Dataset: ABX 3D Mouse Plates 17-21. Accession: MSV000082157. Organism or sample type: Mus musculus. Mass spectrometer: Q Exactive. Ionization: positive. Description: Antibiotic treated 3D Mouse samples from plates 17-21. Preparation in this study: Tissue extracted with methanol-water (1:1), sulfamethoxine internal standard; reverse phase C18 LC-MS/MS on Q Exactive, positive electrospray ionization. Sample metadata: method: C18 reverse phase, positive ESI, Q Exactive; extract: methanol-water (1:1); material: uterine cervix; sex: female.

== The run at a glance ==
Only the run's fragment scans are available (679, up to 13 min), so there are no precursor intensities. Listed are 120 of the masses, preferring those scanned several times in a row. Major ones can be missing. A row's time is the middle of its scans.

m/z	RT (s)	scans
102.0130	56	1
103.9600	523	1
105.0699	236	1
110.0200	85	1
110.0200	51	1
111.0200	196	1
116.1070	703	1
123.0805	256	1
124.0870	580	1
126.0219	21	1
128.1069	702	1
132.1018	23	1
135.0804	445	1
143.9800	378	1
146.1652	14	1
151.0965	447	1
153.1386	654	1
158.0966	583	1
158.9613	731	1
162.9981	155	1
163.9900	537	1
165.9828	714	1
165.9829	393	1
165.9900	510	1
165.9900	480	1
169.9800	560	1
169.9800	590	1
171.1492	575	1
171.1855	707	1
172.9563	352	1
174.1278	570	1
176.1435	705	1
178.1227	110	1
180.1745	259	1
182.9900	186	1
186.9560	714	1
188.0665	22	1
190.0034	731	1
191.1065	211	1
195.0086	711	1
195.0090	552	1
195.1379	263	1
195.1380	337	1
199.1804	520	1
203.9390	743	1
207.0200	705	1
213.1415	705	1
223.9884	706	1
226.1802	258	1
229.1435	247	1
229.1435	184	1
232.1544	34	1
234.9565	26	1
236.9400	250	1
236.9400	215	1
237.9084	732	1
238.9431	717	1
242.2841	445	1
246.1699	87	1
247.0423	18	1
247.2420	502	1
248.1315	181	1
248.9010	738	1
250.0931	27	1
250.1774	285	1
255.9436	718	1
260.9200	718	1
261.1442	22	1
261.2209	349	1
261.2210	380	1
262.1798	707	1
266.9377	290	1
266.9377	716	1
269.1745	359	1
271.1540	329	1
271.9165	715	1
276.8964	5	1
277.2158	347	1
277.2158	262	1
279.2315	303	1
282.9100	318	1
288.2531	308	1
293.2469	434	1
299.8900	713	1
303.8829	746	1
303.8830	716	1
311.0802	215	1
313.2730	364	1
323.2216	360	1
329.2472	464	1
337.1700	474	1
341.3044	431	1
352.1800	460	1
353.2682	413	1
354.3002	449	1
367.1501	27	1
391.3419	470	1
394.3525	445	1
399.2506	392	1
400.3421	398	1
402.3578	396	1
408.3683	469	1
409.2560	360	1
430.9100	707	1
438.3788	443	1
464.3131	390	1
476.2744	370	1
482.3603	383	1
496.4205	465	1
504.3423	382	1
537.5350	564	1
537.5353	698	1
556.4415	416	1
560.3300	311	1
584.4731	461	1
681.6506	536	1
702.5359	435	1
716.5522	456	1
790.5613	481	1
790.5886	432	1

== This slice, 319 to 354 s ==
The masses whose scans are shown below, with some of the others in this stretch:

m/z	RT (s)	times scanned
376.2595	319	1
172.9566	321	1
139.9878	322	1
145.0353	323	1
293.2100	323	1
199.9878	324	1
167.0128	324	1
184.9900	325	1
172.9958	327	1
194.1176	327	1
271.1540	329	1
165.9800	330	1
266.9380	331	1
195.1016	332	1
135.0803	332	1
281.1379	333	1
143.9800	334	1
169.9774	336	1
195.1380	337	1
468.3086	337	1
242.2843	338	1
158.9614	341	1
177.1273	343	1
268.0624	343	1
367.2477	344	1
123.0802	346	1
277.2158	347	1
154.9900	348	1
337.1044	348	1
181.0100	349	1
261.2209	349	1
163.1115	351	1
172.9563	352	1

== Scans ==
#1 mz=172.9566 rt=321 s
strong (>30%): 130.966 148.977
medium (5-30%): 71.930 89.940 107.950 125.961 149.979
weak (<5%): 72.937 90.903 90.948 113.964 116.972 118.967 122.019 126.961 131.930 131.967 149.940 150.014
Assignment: Likely inorganic or metal-containing ion.

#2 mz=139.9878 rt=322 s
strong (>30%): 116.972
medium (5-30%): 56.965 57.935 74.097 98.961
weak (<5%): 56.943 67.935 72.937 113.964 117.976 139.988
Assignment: Likely inorganic or metal-containing ion. A better scan would help confirm this.

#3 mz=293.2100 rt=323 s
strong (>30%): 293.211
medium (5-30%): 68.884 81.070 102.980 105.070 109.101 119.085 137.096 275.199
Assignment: Best ion formula, uncertain: C18H29O3+. A better scan would help confirm this.
Peaks:
81.070: C6H9+
105.070: C8H9+
109.101: C8H13+
119.085: C9H11+
137.096: C9H13O+
293.211: C18H29O3+ precursor
Chance of each structure:
10-OPDA, CCC=CCC1C=CC(=O)C1CCCCCCCC(=O)O as [M+H]+ (7%)
8-(3-hydroxy-5-oxo-2-pent-2-enylcyclopentyl)octanoic acid, CCC=CCC1C(O)CC(=O)C1CCCCCCCC(=O)O as [M+H-H2O]+ (3%)
something else (90%)

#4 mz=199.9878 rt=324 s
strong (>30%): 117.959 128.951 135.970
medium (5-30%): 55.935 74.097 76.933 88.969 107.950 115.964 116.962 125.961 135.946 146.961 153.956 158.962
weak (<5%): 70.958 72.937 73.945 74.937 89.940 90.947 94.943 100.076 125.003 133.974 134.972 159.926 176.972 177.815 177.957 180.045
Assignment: Likely inorganic or metal-containing ion.

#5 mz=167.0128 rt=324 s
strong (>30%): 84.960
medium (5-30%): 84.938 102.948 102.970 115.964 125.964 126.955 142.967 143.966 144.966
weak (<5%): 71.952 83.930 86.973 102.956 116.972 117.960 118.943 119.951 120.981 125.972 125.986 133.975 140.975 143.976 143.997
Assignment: Likely inorganic or metal-containing ion.

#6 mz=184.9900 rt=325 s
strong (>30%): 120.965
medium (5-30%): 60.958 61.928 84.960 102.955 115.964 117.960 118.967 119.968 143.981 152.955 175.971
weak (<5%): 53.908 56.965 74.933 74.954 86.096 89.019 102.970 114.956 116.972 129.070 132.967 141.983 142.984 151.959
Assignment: Likely inorganic or metal-containing ion.

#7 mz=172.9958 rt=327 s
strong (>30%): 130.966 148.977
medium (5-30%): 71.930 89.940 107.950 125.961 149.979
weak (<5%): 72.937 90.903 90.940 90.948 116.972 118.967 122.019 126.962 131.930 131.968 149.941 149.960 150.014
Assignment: Likely inorganic or metal-containing ion.

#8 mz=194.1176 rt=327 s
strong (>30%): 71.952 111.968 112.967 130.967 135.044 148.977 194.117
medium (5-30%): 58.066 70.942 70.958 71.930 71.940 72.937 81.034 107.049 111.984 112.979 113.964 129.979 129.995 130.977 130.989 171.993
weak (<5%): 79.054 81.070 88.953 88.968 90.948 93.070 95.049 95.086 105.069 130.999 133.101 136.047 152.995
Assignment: The ion is C11H16NO2+. Much of the strong signal is not assigned to this ion.

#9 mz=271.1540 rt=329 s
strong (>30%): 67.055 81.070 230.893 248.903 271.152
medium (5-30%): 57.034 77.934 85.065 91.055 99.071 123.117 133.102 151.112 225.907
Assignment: Best ion formula, uncertain: C14H23O5+.
Peaks:
57.034: C3H5O+
67.055: C5H7+
81.070: C6H9+
85.065: C5H9O+
91.055: C7H7+
123.117: C9H15+
133.102: C10H13+
151.112: C10H15O+
271.152: C14H23O5+ precursor

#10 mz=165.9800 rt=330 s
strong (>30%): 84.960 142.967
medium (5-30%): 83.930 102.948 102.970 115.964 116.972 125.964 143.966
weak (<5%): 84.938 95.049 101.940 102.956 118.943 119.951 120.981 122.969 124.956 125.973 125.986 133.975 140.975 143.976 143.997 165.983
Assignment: Likely inorganic or metal-containing ion.

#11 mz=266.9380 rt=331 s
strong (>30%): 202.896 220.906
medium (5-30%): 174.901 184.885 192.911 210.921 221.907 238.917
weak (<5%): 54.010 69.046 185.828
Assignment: Likely inorganic or metal-containing ion.

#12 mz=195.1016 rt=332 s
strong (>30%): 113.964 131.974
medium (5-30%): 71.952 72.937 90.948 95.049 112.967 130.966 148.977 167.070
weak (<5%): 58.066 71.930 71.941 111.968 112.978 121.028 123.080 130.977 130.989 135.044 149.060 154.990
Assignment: Likely formula C11H14O3 ([M+H]+, ion C11H15O3+). Much of the strong signal is not assigned to this ion.

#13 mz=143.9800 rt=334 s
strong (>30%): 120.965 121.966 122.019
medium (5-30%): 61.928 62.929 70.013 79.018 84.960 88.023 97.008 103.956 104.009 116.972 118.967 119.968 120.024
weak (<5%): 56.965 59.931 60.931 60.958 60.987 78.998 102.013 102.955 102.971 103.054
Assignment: Likely inorganic or metal-containing ion.

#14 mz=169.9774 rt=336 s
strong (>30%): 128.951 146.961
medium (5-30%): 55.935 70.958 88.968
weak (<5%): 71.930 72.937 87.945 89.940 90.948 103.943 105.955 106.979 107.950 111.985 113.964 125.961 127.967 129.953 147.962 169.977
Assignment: Likely inorganic or metal-containing ion.

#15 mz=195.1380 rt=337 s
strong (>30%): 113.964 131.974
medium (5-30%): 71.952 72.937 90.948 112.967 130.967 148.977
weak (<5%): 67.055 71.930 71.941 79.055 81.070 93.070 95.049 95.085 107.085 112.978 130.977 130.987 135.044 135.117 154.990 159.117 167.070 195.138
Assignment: Likely formula C12H18O2 ([M+H]+, ion C12H19O2+). Much of the strong signal is not assigned to this ion.

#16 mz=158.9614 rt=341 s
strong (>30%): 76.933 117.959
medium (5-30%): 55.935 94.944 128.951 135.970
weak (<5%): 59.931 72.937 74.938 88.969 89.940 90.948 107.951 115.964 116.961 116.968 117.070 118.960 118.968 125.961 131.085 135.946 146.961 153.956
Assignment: Likely salt cluster ion.

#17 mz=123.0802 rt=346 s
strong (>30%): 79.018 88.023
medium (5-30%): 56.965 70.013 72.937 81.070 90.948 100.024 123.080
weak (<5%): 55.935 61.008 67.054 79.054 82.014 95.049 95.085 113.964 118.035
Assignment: Likely formula C8H10O ([M+H]+, ion C8H11O+).

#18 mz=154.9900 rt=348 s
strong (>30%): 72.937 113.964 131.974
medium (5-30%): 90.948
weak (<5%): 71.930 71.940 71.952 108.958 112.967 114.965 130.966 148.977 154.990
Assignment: Likely inorganic or metal-containing ion.

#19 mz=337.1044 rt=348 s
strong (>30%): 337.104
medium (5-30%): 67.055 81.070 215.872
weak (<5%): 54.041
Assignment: Best ion formula, uncertain: C18H18NaO5+.
Peaks:
67.055: C5H7+
81.070: C6H9+
337.104: C18H18NaO5+ precursor
Chance of each structure for C18H18O5 [M+Na]+:
CC(=O)OC(CC=C(C)C)c1coc(C2=CC(=O)C=CC2=O)c1 (23%)
Cc1c(O)ccc2c(COC(=O)CC3C=CCC3)cc(=O)oc12 (4%)
something else (73%)

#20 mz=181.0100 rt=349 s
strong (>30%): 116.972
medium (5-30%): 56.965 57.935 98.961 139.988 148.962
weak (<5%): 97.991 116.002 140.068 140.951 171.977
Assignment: Likely inorganic or metal-containing ion.

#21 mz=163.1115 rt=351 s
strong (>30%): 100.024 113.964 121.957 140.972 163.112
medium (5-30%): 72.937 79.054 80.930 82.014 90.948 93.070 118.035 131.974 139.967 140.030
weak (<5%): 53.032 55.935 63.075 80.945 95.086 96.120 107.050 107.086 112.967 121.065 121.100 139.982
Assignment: Best ion formula, uncertain: C11H15O+. A better scan would help confirm this. Much of the strong signal is not assigned to this ion.

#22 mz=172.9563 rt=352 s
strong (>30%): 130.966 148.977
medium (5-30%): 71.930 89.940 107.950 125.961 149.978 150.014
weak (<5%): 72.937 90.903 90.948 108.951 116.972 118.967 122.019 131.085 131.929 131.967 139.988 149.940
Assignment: Likely inorganic or metal-containing ion.

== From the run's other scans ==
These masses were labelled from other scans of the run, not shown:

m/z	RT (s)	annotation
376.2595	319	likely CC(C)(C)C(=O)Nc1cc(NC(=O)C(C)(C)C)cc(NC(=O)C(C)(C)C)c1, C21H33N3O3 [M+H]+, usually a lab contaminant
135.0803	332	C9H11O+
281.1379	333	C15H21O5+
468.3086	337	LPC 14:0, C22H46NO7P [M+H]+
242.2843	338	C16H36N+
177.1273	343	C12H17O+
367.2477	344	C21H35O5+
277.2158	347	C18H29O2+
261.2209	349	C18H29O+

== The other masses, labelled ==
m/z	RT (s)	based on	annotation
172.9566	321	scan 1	probably an inorganic or metal-containing ion
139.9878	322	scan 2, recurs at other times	probably an inorganic or metal-containing ion (perhaps background, or a peak's tail)
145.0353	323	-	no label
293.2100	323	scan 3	tentatively C18H29O3+
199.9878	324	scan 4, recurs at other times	probably an inorganic or metal-containing ion (perhaps background, or a peak's tail)
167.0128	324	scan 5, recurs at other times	probably an inorganic or metal-containing ion (perhaps background, or a peak's tail)
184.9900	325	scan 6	probably an inorganic or metal-containing ion
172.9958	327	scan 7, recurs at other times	probably an inorganic or metal-containing ion (perhaps background, or a peak's tail)
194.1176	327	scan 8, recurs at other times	probably C11H16NO2+ (the spectrum may be mixed) (perhaps background, or a peak's tail)
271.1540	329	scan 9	tentatively C14H23O5+
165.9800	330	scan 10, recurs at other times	probably an inorganic or metal-containing ion (perhaps background, or a peak's tail)
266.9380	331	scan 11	probably an inorganic or metal-containing ion
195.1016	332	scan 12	probably C11H14O3 [M+H]+ (the spectrum may be mixed)
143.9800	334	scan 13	probably an inorganic or metal-containing ion
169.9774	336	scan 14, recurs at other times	probably an inorganic or metal-containing ion (perhaps background, or a peak's tail)
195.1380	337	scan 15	probably C12H18O2 [M+H]+ (the spectrum may be mixed)
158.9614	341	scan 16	probably a salt cluster ion
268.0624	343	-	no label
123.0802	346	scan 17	probably C8H10O [M+H]+
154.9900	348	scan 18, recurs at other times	probably an inorganic or metal-containing ion (perhaps background, or a peak's tail)
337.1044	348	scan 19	tentatively C18H18NaO5+
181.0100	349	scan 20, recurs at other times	probably an inorganic or metal-containing ion (perhaps background, or a peak's tail)
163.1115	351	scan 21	tentatively C11H15O+ (the spectrum may be mixed)
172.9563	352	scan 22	probably an inorganic or metal-containing ion